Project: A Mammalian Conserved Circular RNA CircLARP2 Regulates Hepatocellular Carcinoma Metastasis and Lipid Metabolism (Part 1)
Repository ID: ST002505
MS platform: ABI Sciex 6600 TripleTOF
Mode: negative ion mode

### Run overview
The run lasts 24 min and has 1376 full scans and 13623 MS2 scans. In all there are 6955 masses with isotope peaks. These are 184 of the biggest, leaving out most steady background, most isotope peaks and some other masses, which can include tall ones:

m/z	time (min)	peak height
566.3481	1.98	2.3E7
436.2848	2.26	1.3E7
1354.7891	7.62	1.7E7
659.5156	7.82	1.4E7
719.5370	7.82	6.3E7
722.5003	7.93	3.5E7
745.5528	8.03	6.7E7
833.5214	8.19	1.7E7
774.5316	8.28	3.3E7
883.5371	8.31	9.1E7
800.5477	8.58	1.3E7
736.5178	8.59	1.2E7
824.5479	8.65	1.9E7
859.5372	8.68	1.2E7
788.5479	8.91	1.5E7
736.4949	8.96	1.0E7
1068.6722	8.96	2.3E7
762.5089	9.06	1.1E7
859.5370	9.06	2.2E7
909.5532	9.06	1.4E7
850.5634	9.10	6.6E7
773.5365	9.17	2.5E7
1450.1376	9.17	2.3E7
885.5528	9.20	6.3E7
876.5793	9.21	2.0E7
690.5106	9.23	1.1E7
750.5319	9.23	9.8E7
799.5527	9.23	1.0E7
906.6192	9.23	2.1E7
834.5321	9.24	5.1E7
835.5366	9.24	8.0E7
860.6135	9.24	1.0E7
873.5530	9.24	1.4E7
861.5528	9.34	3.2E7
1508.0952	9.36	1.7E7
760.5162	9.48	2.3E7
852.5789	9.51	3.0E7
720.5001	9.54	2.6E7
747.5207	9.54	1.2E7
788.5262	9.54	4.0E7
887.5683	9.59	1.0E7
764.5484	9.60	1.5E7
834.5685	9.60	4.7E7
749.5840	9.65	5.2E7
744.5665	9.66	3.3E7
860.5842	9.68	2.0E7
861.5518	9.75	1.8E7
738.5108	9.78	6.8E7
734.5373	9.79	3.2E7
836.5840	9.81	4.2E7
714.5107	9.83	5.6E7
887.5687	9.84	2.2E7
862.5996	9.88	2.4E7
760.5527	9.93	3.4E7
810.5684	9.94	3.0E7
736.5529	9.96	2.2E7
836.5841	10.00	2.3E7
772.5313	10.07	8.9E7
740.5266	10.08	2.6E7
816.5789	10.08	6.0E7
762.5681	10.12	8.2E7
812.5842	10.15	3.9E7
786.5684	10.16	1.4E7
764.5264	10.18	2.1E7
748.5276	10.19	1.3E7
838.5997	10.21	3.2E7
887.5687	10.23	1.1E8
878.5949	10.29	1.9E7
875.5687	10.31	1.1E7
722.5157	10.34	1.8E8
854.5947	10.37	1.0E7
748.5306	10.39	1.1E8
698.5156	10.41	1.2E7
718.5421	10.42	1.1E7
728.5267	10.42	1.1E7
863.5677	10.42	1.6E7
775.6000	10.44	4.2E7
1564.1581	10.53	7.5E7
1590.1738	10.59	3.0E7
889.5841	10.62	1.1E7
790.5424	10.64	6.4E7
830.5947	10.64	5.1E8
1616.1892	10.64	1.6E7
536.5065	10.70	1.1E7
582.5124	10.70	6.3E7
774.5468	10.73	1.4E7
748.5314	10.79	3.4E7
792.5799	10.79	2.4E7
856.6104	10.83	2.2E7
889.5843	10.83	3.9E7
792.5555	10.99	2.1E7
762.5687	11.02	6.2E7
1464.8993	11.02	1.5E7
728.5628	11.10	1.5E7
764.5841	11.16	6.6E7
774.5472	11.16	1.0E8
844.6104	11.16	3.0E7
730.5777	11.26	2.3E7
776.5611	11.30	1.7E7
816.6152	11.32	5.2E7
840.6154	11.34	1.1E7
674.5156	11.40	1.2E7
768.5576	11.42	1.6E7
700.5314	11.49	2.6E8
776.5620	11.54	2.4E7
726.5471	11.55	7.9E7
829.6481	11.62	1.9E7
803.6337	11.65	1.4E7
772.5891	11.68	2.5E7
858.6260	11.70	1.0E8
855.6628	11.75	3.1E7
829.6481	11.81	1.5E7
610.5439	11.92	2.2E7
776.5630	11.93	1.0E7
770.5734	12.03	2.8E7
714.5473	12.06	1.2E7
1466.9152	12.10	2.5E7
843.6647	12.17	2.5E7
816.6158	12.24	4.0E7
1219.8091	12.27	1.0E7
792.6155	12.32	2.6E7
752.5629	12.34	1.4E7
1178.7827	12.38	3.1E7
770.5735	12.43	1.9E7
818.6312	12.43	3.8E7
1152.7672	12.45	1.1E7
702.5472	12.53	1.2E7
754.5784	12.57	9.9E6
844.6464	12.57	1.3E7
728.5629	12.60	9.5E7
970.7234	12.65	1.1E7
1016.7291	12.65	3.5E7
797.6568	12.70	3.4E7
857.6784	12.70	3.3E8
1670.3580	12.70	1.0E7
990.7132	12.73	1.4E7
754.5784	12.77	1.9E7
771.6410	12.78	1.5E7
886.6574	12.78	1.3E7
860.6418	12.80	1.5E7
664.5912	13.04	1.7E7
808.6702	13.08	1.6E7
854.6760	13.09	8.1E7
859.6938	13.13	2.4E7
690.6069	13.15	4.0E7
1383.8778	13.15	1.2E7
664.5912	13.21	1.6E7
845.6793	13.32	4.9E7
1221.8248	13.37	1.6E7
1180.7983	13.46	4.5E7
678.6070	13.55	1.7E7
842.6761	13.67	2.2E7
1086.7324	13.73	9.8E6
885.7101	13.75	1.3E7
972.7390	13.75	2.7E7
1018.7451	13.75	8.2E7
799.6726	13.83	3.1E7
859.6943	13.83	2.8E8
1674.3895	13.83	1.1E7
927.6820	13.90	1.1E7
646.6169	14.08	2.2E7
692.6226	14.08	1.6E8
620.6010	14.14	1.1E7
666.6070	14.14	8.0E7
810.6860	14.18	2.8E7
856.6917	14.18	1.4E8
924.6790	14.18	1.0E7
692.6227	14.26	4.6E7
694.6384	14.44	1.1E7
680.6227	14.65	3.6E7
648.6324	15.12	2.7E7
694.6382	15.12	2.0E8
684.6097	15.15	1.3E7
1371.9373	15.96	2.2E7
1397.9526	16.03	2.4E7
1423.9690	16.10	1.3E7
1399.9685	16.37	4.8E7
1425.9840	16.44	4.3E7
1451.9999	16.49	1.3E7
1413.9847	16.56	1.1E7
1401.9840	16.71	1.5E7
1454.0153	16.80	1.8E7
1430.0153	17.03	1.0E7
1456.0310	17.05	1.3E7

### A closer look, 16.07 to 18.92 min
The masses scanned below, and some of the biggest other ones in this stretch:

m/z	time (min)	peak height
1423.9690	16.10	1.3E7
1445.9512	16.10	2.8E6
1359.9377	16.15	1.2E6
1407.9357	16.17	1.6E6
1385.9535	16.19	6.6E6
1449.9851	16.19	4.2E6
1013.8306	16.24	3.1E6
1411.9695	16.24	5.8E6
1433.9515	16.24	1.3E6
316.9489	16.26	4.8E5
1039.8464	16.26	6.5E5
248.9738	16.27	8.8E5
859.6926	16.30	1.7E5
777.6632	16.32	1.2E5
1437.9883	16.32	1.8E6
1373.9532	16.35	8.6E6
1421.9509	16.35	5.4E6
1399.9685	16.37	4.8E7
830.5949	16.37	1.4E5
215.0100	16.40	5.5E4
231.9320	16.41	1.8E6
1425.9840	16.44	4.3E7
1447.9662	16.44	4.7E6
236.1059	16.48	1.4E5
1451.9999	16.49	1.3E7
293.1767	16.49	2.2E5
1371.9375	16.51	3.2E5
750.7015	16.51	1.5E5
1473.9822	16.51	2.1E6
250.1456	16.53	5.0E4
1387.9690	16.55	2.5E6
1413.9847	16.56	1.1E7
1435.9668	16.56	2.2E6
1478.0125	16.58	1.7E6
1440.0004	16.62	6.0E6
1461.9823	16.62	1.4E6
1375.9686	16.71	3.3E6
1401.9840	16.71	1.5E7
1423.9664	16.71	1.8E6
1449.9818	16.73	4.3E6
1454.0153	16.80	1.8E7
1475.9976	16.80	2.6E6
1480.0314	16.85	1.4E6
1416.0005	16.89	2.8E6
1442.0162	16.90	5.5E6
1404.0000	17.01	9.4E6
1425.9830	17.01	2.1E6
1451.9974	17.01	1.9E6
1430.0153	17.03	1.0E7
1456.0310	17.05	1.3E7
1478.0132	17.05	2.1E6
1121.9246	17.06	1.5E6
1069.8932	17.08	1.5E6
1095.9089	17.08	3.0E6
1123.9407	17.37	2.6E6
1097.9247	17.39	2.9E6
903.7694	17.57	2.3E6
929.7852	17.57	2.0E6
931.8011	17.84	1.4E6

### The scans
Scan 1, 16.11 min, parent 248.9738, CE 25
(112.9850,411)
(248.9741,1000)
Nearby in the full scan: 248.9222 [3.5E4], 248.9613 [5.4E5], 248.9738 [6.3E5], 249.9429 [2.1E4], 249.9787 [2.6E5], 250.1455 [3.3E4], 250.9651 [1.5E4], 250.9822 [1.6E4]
Reads as inorganic or metal-containing ion. Estimated probability 0.80.

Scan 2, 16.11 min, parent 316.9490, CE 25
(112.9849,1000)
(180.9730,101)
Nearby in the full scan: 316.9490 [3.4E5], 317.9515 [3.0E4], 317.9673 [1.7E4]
Likely salt cluster ion: C5HO6F6Na2-. Estimated probability 0.95.

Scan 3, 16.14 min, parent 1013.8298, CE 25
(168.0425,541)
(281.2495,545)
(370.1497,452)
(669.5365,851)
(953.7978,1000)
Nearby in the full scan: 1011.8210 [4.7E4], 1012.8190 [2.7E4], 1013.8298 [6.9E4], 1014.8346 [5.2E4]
Likely formula C57H113N2O7P ([M+HCOO]-, ion C58H114N2O9P-). Estimated probability 0.83. Class: Sphingolipids. A better scan would help confirm this.
Candidates for C57H113N2O7P [M+HCOO]-, with the chance of each: CCCCCCCCCCCCCC=CC(OC(=O)CCCCCCCCCCCCCCCCC)C(COP(=O)([O-])OCC[N+](C)(C)C)NC(=O)CCCCCCCCCCCCCCC: 19% | CCCCCCCCCCCC=CC(OC(=O)CCCCCCCCCCCCCCCCC)C(COP(=O)([O-])OCC[N+](C)(C)C)NC(=O)CCCCCCCCCCCCCCCCC: 9% | CCCCCCCCCCCCC=CC(OC(=O)CCCCCCCCCCCCCCCCC)C(COP(=O)([O-])OCC[N+](C)(C)C)NC(=O)CCCCCCCCCCCCCCCC: 3% | not listed: 69%
Peaks: 168.0425 = C8H8O4-• | 281.2495 = C18H33O2- | 669.5365 = C38H74N2O5P- | 953.7978 = C57H110O8P- (loss of CH4N2O)

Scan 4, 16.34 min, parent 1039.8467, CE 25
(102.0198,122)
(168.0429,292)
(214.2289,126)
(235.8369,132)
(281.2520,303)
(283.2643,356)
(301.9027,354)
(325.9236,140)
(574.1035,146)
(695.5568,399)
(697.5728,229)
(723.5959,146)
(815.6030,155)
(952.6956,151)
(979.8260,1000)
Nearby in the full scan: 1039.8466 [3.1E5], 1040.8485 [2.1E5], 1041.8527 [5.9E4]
Ion formula probably C60H116N2O9P-. A better scan would help confirm this.

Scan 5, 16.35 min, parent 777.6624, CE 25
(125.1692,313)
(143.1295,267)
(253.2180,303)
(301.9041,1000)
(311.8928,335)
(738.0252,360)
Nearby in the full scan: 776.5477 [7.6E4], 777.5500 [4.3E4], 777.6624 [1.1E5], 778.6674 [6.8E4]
Ion formula probably C48H89O7-. A better scan would help confirm this. Some main peaks are unassigned, so the spectrum may be mixed.

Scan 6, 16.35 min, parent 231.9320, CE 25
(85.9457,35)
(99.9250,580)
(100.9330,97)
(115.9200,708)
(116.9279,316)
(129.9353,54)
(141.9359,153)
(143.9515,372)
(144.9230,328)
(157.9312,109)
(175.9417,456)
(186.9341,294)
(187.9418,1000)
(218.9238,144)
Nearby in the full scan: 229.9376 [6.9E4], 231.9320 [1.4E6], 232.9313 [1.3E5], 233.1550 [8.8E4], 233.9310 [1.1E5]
Reads as inorganic or metal-containing ion. Estimated probability 0.80.

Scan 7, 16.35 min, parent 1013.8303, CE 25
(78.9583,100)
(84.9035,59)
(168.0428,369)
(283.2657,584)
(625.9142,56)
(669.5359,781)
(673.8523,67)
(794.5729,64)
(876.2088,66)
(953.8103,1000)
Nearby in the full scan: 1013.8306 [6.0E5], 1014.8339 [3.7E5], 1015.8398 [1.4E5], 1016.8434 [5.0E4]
Likely formula C57H113N2O7P ([M+HCOO]-, ion C58H114N2O9P-). Estimated probability 0.89.
Candidates for C57H113N2O7P [M+HCOO]-, with the chance of each: CCCCCCCCCCCCCC=CC(OC(=O)CCCCCCCCCCCCCCCCC)C(COP(=O)([O-])OCC[N+](C)(C)C)NC(=O)CCCCCCCCCCCCCCC: 23% | CCCCCCCCCCCC=CC(OC(=O)CCCCCCCCCCCCCCCCC)C(COP(=O)([O-])OCC[N+](C)(C)C)NC(=O)CCCCCCCCCCCCCCCCC: 11% | CCCCCCCCCCCCC=CC(OC(=O)CCCCCCCCCCCCCCCCC)C(COP(=O)([O-])OCC[N+](C)(C)C)NC(=O)CCCCCCCCCCCCCCCC: 3% | not listed: 63%
Peaks: 78.9583 = O3P- | 168.0428 = C4H11NO4P- | 283.2657 = C18H35O2- | 669.5359 = C38H74N2O5P- | 953.8103 = C56H110N2O7P- (loss of C2H4O2)

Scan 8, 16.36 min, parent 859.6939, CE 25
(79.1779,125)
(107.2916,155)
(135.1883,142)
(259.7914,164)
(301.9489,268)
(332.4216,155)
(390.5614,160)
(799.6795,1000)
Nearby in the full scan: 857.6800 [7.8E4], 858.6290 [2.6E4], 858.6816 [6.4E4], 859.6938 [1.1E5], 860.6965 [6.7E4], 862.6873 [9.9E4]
Ion formula C48H96N2O8P-; adduct and structure open. Some main peaks are unassigned, so the spectrum may be mixed.

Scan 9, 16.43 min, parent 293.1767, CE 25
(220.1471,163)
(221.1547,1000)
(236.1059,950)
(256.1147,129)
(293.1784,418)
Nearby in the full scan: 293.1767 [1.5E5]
Likely formula C17H26O4 ([M-H]-, ion C17H25O4-). Estimated probability 0.98.
Candidates for C17H26O4 [M-H]-, with the chance of each: CC(C)(C)C1=CC(O)(CCC(=O)O)C=C(C(C)(C)C)C1=O: 18% | CCOC(=O)C1=CC(O)(C(C)(C)C)C(=O)C(C(C)(C)C)=C1: 4% | (3,5-ditert-butyl-4-hydroxyphenyl) 3-hydroxypropanoate, CC(C)(C)c1cc(OC(=O)CCO)cc(C(C)(C)C)c1O: 4% | not listed: 74%
Peaks: 220.1471 = C14H20O2-• | 221.1547 = C14H21O2- (loss of C3H4O2) | 236.1059 = C13H16O4-• | 293.1784 = precursor

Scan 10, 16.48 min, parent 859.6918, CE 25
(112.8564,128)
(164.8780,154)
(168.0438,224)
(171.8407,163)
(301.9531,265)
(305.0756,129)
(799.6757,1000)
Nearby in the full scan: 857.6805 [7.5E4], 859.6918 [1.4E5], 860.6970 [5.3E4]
Level 3: SM 42:1;O2 | C47H95N2O6P | [M+HCOO]-.
Peaks: 168.0438 = C4H11NO4P-

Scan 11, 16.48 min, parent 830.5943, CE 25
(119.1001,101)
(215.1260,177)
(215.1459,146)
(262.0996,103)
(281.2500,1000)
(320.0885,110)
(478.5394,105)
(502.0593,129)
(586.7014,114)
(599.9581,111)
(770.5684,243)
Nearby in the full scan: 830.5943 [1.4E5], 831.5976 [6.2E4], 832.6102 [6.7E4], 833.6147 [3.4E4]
Fragments are those of a phosphatidylcholine. Mass fits PC 18:1_18:1, C44H84NO8P, as [M+HCOO]-.
Peaks: 281.2500 = C18H33O2-

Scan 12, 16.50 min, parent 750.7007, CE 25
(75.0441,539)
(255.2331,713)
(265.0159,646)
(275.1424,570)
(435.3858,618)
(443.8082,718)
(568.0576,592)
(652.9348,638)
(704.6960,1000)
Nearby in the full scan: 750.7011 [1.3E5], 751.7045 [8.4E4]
Ion formula probably C47H92NO5-.

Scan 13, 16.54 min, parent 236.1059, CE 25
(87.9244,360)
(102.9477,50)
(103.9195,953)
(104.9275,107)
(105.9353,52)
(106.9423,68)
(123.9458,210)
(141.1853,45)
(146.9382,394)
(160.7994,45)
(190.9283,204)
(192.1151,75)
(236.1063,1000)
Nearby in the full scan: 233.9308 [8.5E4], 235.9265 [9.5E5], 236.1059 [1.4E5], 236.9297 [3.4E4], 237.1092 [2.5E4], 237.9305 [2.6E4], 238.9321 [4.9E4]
Reads as inorganic or metal-containing ion. Estimated probability 0.80. The spectrum may be mixed.

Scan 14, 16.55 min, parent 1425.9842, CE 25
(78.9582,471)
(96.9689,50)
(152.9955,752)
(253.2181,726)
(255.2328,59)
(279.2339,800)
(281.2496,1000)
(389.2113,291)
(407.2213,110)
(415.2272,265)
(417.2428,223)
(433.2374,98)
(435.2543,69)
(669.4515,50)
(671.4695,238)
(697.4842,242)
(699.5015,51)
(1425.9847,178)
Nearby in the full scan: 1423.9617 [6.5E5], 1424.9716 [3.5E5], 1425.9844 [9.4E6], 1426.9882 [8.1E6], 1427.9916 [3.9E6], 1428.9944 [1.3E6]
Ion formula probably C79H143O17P2-. Estimated probability 0.69.
Peaks: 152.9955 = C3H6O5P- | 253.2181 = C16H29O2- | 255.2328 = C16H31O2- | 279.2339 = C18H31O2- | 281.2496 = C18H33O2- | 389.2113 = C19H34O6P- | 407.2213 = C19H36O7P- | 415.2272 = C21H36O6P- | 417.2428 = C21H38O6P- | 433.2374 = C21H38O7P- | 1425.9847 = precursor

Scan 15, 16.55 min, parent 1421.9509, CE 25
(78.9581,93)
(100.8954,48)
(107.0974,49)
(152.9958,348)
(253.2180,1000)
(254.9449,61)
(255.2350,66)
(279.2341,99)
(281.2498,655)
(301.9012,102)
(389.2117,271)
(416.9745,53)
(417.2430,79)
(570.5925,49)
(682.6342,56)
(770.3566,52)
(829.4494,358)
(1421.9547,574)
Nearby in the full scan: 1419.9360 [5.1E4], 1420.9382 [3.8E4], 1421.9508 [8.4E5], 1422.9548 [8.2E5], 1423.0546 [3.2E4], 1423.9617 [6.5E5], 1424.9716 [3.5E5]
Ion formula probably C77H140NaO17P2-. Another ion of the same compound would help confirm this. Estimated probability 0.69.
Peaks: 253.2180 = C16H29O2- | 254.9449 = C3H6NaO8P2- | 279.2341 = C18H31O2- | 281.2498 = C18H33O2- | 1421.9547 = precursor

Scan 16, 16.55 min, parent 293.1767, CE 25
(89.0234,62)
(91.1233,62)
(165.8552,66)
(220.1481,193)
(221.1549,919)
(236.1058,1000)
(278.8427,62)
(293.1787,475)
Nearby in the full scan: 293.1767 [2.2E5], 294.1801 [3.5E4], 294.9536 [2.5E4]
Ion formula C17H25O4-; adduct and structure open. Estimated probability 1.00.
Peaks: 220.1481 = C14H20O2-• | 221.1549 = C14H21O2- (loss of C3H4O2) | 236.1058 = C13H16O4-• | 293.1787 = precursor

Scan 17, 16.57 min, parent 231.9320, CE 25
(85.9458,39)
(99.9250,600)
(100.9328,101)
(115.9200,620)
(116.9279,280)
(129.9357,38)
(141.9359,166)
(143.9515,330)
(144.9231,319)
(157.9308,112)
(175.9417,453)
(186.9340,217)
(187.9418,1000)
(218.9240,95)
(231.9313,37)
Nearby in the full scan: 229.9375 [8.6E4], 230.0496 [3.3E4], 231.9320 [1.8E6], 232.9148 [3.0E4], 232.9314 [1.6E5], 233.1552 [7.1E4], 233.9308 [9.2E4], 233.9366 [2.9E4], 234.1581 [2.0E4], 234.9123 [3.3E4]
Reads as inorganic or metal-containing ion. Estimated probability 0.80.

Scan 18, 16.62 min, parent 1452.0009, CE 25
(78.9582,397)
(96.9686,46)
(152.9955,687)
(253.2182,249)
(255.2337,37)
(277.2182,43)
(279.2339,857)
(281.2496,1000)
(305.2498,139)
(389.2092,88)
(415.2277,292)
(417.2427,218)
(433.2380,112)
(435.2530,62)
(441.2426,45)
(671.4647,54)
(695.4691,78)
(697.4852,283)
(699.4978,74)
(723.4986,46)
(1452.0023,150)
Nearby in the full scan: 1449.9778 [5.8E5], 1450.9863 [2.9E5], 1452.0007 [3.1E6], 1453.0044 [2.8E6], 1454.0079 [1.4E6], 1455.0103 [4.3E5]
Ion formula probably C81H145O17P2-. Estimated probability 0.66.
Peaks: 152.9955 = C3H6O5P- | 253.2182 = C16H29O2- | 277.2182 = C18H29O2- | 279.2339 = C18H31O2- | 281.2496 = C18H33O2- | 305.2498 = C20H33O2- | 415.2277 = C21H36O6P- | 417.2427 = C21H38O6P- | 433.2380 = C21H38O7P- | 435.2530 = C21H40O7P- | 441.2426 = C23H38O6P- | 1452.0023 = precursor

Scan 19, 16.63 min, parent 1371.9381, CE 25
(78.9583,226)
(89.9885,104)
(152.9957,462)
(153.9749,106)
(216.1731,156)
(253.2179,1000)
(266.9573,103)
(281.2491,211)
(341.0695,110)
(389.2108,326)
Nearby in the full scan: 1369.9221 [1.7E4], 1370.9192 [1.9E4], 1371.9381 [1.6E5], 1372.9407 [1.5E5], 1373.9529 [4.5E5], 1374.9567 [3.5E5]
Ion formula probably C75H137O17P2-. Estimated probability 0.61.
Peaks: 152.9957 = C3H6O5P- | 253.2179 = C16H29O2- | 281.2491 = C18H33O2- | 389.2108 = C19H34O6P-

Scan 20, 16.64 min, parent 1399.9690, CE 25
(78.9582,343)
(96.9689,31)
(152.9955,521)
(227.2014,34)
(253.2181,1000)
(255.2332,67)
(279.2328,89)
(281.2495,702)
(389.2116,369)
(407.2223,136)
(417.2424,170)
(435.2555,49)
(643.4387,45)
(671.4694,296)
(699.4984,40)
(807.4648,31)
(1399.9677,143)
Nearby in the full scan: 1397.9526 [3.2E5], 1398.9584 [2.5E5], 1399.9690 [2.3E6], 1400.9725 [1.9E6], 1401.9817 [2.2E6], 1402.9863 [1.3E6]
Ion formula probably C77H141O17P2-. A better scan would help confirm this. Estimated probability 0.69.
Peaks: 152.9955 = C3H6O5P- | 253.2181 = C16H29O2- | 255.2332 = C16H31O2- | 281.2495 = C18H33O2- | 389.2116 = C19H34O6P- | 407.2223 = C19H36O7P- | 417.2424 = C21H38O6P- | 435.2555 = C28H35O4- | 1399.9677 = precursor

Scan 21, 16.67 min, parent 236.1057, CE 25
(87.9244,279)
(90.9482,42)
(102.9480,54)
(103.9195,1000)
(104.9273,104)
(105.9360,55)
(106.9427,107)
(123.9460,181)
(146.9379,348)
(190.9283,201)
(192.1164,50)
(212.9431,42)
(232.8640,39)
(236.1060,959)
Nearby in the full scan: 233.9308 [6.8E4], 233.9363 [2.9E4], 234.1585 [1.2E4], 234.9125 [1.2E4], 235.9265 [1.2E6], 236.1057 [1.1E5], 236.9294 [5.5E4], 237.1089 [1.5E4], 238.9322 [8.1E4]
Reads as inorganic or metal-containing ion. Estimated probability 0.80. The spectrum may be mixed.

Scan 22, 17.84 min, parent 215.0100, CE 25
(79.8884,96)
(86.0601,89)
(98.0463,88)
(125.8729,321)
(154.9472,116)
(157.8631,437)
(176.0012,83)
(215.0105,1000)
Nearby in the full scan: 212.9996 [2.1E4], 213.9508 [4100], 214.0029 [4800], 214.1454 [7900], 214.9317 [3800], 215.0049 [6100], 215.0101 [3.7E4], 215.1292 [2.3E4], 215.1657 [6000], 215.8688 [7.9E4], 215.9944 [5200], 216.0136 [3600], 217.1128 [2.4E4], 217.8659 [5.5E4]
Reads as inorganic or metal-containing ion. Estimated probability 0.65. The spectrum may be mixed.

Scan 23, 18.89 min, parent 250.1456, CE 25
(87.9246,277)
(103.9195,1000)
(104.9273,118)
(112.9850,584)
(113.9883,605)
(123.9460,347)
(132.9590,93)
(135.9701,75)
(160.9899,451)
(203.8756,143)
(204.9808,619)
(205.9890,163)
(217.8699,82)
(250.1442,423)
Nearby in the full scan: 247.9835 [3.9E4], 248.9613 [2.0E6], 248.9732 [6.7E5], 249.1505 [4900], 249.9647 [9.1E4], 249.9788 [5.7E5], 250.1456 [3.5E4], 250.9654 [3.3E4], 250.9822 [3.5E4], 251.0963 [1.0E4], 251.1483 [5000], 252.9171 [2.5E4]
Reads as inorganic or metal-containing ion. Estimated probability 0.80. The spectrum may be mixed.

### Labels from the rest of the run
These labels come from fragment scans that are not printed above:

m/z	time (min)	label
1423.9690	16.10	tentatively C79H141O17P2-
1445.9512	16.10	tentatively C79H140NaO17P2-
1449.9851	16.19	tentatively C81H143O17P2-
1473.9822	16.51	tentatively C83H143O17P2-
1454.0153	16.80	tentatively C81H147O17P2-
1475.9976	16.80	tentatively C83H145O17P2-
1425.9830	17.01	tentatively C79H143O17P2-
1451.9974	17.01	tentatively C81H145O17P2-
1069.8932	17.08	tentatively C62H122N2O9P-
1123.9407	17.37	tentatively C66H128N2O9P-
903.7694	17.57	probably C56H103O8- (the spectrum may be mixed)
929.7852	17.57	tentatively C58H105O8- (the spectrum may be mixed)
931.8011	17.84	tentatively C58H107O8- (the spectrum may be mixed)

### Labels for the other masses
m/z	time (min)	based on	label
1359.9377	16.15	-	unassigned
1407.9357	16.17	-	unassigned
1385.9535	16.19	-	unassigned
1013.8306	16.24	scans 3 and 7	probably C57H113N2O7P [M+HCOO]-
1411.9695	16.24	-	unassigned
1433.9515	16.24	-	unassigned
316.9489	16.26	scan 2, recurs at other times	probably a salt cluster ion (perhaps background, or a peak's tail)
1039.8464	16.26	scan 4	tentatively C60H116N2O9P-
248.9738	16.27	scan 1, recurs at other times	probably an inorganic or metal-containing ion (perhaps background, or a peak's tail)
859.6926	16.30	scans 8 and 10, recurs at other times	SM 42:1;O2, C47H95N2O6P [M+HCOO]- (perhaps background, or a peak's tail)
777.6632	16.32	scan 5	tentatively C48H89O7- (the spectrum may be mixed)
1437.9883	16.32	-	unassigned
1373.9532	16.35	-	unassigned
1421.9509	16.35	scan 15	tentatively C77H140NaO17P2-
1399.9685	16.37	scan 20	tentatively C77H141O17P2-
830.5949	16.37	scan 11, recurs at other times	PC 18:1_18:1, C44H84NO8P [M+HCOO]- (perhaps background, or a peak's tail)
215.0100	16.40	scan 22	probably an inorganic or metal-containing ion
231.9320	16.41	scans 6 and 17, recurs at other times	probably an inorganic or metal-containing ion (perhaps background, or a peak's tail)
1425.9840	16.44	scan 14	tentatively C79H143O17P2-
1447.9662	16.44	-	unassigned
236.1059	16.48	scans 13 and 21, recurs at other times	probably an inorganic or metal-containing ion (perhaps background, or a peak's tail)
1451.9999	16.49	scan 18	tentatively C81H145O17P2-
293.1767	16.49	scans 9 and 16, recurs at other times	probably C17H26O4 [M-H]- (perhaps background, or a peak's tail)
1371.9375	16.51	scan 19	tentatively C75H137O17P2-
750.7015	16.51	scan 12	tentatively C47H92NO5-
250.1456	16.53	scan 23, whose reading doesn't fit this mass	unassigned
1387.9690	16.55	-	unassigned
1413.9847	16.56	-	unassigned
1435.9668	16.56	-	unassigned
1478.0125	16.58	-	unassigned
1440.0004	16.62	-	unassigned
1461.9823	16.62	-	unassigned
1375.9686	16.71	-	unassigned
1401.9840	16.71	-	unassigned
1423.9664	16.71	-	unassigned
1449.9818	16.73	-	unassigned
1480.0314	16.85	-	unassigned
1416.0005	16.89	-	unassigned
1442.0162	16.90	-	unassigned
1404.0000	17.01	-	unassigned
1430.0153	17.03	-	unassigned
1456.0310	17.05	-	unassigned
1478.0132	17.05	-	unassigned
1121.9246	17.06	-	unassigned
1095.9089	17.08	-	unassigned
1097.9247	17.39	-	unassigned